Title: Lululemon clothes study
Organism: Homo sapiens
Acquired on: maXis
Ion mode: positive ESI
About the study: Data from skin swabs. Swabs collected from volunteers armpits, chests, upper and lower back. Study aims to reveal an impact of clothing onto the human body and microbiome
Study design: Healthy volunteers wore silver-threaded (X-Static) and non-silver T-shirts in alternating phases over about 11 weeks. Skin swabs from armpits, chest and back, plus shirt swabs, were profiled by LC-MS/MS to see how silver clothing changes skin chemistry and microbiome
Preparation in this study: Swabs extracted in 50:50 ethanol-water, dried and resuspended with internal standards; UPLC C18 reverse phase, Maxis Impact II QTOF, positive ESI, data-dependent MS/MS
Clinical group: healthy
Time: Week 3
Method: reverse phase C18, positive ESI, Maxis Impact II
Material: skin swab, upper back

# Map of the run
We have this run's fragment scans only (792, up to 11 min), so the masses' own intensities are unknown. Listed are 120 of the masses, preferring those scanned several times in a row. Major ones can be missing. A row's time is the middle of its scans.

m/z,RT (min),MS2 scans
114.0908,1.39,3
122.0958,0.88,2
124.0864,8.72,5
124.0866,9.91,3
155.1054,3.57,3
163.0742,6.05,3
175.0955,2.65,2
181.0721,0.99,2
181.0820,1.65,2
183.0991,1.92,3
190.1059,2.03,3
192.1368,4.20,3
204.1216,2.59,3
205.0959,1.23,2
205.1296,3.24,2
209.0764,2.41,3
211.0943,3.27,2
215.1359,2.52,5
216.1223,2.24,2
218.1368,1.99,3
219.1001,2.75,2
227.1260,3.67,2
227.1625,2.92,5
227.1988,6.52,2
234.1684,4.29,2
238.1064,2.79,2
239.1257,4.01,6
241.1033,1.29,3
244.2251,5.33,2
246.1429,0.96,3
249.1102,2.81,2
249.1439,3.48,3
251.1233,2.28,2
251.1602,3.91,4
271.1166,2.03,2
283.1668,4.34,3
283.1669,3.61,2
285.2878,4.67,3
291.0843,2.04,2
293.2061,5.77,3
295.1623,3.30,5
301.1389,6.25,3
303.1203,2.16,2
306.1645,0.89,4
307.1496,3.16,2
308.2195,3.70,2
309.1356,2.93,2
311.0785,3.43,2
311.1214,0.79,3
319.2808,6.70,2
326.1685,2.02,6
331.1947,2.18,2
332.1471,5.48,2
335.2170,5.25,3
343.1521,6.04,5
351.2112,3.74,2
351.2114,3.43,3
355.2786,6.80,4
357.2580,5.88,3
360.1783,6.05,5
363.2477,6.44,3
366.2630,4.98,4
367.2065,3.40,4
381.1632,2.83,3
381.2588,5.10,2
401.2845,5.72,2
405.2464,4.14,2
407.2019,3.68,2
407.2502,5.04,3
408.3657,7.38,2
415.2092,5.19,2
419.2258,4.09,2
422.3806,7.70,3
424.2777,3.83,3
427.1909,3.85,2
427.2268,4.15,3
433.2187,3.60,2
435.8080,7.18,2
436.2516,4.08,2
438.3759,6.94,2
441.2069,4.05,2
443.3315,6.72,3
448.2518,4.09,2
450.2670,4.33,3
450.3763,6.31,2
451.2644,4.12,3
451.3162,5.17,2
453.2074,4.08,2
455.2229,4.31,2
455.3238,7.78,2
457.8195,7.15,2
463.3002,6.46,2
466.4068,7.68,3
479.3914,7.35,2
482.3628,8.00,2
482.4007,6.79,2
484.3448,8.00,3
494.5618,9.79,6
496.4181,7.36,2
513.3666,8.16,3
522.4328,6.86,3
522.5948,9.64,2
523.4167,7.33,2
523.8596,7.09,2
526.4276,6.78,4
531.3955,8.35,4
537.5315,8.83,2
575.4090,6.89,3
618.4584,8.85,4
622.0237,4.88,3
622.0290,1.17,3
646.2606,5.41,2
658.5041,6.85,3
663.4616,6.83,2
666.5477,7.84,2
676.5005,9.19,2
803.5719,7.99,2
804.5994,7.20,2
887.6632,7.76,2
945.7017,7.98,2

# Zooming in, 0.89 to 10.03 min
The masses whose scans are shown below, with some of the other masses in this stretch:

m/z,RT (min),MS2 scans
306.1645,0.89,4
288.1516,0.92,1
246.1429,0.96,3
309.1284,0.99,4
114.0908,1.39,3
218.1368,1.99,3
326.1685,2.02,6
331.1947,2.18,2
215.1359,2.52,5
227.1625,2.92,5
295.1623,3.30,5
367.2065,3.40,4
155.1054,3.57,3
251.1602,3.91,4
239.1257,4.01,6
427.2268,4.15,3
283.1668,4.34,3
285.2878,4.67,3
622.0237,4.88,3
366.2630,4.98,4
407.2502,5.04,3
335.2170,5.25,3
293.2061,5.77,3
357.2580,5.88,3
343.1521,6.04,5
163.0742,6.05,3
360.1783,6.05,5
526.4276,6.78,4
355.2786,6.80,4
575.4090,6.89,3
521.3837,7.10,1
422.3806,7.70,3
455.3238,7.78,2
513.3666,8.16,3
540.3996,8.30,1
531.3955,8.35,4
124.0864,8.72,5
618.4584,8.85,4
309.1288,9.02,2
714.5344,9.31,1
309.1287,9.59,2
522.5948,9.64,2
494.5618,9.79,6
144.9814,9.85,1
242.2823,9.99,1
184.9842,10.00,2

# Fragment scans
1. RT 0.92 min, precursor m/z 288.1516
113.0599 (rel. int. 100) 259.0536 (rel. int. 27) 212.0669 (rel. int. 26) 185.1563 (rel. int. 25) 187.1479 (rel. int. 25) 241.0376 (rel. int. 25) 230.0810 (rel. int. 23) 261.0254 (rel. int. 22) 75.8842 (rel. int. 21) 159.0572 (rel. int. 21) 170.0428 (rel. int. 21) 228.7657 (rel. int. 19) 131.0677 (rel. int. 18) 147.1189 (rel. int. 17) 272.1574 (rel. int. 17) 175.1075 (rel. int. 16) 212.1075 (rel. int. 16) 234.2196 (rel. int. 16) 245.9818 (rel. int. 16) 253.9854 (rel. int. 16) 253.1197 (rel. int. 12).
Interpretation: Best ion formula, uncertain: C12H22N3O5+. Another ion of the same compound would help confirm this. Some main peaks are unassigned, so the spectrum may be mixed.

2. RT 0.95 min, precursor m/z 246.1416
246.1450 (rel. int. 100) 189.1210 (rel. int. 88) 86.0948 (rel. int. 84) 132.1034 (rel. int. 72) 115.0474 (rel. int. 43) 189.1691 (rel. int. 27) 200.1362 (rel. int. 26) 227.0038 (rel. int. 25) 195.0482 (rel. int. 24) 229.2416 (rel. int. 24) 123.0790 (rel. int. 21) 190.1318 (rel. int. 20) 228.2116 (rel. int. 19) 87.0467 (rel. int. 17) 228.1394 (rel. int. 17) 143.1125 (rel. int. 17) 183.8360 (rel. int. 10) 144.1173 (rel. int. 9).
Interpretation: Best ion formula, uncertain: C10H20N3O4+. This scan alone may not settle the call.

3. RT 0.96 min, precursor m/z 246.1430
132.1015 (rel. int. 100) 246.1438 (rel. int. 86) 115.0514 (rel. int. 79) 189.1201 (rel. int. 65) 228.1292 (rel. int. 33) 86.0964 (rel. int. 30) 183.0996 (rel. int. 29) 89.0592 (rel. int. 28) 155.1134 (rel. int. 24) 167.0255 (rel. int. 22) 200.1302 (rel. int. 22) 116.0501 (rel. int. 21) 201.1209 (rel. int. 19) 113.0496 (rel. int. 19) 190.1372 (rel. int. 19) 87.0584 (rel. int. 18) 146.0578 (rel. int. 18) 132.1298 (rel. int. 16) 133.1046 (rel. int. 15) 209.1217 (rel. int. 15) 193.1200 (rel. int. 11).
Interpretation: C10H20N3O4+; most likely C10H19N3O4 as [M+H]+. No structure assigned. This scan alone may not settle the call. Estimated probability 0.76.
Fragment ions: m/z 86.0964 C5H12N+ | m/z 89.0592 C4H9O2+ | m/z 115.0514 C4H7N2O2+ | m/z 116.0501 C8H6N+ | m/z 132.1015 C6H14NO2+ | m/z 193.1200 C7H17N2O4+ (C3H3N lost) | m/z 246.1438 C10H20N3O4+ precursor
Ranked candidates for C10H19N3O4 [M+H]+: Gly-Gly-Leu, CC(C)CC(NC(=O)CNC(=O)CN)C(=O)O: 7% | Gly-Gly-Ile, CCC(C)C(NC(=O)CNC(=O)CN)C(=O)O: 4% | none of these: 89%

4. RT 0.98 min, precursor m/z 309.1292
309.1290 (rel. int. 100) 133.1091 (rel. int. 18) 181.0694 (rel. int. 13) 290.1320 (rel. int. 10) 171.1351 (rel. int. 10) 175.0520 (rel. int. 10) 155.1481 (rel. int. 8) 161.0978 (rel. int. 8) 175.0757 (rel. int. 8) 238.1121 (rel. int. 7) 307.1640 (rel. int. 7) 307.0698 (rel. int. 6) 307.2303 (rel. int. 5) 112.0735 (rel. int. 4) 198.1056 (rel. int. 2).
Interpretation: Composition C14H22NaO6+; not identified further. Another ion of the same compound would help confirm this.

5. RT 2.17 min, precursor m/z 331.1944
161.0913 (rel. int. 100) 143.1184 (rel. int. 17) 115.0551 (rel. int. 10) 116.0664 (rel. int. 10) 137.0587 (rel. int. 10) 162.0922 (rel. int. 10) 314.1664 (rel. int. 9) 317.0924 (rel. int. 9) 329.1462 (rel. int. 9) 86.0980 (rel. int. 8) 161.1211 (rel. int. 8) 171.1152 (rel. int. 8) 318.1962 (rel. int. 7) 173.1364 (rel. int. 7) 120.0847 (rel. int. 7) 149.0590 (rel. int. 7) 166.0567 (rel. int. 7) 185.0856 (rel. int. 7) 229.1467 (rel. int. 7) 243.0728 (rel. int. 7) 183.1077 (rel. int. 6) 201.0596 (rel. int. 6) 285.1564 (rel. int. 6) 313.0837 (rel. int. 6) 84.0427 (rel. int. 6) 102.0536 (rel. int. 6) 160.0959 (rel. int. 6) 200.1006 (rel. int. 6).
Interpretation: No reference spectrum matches. Candidate ion formulas, none certain: C14H27N4O5+, score 0.09. By mass alone: 102.0536 C4H8NO2+, 86.0980 C5H12N+.

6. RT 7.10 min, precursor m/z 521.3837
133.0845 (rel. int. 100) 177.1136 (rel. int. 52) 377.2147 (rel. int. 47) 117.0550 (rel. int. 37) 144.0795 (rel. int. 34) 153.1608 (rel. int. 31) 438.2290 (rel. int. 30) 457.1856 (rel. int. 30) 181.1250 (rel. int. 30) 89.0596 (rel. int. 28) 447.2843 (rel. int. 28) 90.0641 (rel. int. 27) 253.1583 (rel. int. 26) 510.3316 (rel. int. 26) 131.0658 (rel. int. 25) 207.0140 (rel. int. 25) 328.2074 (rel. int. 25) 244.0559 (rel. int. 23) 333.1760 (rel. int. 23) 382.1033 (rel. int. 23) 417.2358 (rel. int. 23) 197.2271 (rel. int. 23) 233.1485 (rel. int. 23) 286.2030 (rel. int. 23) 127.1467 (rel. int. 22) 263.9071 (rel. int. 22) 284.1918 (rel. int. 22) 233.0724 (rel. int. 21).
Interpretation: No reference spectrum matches. Formula: undetermined. By mass alone: 127.1467 C9H19+, 89.0596 C4H9O2+.

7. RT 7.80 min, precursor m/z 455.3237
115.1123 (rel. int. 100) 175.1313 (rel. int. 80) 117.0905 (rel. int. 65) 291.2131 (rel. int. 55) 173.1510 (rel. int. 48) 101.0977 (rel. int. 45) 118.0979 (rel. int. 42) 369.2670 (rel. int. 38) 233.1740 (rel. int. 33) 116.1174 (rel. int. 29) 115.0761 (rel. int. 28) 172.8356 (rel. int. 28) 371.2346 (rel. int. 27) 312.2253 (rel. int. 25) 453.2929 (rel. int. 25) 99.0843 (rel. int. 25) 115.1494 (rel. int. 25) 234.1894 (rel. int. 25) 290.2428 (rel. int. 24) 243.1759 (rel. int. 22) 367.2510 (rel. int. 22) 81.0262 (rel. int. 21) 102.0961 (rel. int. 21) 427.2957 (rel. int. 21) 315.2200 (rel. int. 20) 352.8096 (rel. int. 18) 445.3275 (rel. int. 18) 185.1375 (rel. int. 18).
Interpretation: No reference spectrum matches. Formula: undetermined. Losses from the precursor: C2H4 to 427.2957. By mass alone: 118.0979 C4H12N3O+, 115.1494 C8H19+.

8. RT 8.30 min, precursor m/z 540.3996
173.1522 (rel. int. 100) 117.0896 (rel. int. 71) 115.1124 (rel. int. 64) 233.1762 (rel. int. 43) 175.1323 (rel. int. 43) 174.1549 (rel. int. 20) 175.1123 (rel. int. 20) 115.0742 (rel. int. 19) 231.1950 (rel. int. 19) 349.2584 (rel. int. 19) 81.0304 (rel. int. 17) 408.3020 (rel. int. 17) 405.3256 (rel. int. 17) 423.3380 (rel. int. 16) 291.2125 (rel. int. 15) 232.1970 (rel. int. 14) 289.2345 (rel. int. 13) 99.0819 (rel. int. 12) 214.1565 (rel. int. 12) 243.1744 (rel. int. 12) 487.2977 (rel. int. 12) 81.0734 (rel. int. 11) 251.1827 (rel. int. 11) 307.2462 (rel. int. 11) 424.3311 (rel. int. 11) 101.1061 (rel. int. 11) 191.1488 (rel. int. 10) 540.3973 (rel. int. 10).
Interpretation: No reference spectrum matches. Candidate ion formulas, none certain: C27H59NO7P+, score 0.14. By mass alone: 101.1061 C5H13N2+.

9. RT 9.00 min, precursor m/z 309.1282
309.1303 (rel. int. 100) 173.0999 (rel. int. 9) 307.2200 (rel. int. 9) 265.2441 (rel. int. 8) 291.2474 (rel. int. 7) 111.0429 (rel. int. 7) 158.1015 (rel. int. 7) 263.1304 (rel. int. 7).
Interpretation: Best ion formula, uncertain: C14H22NaO6+. Another ion of the same compound would help confirm this.

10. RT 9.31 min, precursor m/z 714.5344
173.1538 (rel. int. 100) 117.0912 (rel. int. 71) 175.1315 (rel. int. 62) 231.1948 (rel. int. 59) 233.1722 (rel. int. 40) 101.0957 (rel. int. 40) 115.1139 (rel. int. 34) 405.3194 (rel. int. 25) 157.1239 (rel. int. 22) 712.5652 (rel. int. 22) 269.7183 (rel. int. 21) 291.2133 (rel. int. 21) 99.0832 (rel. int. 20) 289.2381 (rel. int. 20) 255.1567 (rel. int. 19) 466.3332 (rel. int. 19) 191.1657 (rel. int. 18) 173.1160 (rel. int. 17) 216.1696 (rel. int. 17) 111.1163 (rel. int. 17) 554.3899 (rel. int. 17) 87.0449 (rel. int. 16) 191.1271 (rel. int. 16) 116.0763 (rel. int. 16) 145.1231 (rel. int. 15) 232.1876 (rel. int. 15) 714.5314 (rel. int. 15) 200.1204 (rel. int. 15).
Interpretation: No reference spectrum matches. Formula: undetermined. By mass alone: 157.1239 C9H17O2+, 111.1163 C8H15+, 87.0449 C4H7O2+.

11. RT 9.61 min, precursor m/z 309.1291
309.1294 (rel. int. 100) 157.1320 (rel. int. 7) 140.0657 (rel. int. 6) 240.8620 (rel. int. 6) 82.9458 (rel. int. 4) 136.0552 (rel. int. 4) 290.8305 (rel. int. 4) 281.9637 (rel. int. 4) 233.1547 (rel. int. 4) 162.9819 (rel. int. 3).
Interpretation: Best ion formula, uncertain: C14H22NaO6+. Another ion of the same compound would help confirm this.

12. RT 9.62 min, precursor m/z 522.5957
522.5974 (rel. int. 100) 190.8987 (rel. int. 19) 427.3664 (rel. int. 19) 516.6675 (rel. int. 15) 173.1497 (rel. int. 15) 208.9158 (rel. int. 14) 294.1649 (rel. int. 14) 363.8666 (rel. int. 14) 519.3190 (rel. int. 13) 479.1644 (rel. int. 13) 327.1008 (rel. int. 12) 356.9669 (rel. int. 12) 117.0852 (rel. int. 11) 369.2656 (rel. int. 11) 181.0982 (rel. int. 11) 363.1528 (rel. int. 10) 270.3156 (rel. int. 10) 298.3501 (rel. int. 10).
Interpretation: Best ion formula, uncertain: C36H76N+. This scan alone may not settle the call. Some main peaks are unassigned, so the spectrum may be mixed.

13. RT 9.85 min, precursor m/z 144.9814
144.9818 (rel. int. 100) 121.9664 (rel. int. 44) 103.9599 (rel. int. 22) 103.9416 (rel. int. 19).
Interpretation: Best ion formula, uncertain: C2H7ClO3P+.

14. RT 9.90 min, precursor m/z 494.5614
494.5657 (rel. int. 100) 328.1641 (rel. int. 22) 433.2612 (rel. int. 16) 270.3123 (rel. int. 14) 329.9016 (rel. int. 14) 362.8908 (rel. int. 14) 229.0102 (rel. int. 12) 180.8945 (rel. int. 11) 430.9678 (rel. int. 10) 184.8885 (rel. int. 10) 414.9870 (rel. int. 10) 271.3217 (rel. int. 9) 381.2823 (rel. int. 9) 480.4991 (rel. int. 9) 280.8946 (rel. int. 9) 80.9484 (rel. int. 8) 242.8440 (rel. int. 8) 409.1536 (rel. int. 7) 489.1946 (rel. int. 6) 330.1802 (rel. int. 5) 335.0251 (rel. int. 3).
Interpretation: Best ion formula, uncertain: C34H72N+. This scan alone may not settle the call. Some main peaks are unassigned, so the spectrum may be mixed.

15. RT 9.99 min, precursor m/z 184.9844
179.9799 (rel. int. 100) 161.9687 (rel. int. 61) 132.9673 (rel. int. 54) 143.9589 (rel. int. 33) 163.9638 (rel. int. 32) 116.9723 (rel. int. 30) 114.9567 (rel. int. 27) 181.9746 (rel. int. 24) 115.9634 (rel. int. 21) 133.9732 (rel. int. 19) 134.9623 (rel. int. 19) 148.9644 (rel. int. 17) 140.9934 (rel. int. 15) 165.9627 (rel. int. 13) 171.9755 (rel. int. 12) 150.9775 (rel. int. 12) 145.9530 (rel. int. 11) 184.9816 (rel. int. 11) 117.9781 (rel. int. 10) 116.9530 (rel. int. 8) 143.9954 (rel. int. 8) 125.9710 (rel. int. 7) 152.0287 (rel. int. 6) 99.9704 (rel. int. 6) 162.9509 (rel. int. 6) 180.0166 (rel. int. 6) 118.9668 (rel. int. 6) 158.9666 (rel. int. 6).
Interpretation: Likely inorganic or metal-containing ion. This scan alone may not settle the call. Estimated probability 0.78.

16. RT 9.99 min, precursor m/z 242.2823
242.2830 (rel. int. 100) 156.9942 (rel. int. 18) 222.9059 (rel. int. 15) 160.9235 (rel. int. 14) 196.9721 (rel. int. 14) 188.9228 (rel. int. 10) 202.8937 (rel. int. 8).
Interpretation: Best ion formula, uncertain: C16H36N+. This scan alone may not settle the call.

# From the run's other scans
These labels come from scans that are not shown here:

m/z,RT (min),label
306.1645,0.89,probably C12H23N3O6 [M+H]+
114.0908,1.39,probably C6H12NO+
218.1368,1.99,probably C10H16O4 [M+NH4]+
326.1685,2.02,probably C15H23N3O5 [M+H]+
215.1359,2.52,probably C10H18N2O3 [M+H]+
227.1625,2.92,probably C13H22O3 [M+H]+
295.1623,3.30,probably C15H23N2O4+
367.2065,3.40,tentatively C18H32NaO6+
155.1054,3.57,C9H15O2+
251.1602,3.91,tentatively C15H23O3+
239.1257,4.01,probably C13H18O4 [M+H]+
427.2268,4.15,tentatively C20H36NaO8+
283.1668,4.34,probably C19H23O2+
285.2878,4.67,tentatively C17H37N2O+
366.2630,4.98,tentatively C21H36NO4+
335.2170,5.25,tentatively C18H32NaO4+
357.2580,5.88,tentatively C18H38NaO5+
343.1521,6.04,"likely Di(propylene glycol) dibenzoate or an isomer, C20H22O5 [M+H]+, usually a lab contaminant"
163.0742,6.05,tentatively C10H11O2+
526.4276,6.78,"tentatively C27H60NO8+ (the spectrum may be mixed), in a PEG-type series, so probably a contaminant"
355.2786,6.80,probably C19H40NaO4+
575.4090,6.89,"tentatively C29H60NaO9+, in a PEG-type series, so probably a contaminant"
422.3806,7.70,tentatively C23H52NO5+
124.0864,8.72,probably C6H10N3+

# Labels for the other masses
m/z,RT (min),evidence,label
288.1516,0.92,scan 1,tentatively C12H22N3O5+ (the spectrum may be mixed)
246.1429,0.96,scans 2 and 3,probably C10H19N3O4 [M+H]+
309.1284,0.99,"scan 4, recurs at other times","probably C14H22NaO6+ (perhaps background, or a peak's tail)"
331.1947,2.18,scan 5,unknown
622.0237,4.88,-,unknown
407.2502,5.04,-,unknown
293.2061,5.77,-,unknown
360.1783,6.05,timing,"probably [M+NH4]+ of the molecule that gives 343.1521 (likely Di(propylene glycol) dibenzoate or an isomer), usually a lab contaminant"
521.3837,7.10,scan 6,unknown
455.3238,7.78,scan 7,unknown
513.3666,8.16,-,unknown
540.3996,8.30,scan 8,unknown
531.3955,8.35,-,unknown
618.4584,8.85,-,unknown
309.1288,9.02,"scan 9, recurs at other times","tentatively C14H22NaO6+ (perhaps background, or a peak's tail)"
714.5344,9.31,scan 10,unknown
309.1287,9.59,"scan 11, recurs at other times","tentatively C14H22NaO6+ (perhaps background, or a peak's tail)"
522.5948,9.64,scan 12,tentatively C36H76N+ (the spectrum may be mixed)
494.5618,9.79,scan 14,tentatively C34H72N+ (the spectrum may be mixed)
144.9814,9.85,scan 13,tentatively C2H7ClO3P+
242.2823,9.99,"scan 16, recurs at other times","tentatively C16H36N+ (perhaps background, or a peak's tail)"
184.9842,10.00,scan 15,probably an inorganic or metal-containing ion

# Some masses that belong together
- At 6.04 min, 2 masses probably come from one molecule, likely Di(propylene glycol) dibenzoate or an isomer (C20H22O5), usually a lab contaminant: 343.1521 [M+H]+ and 360.1783 [M+NH4]+.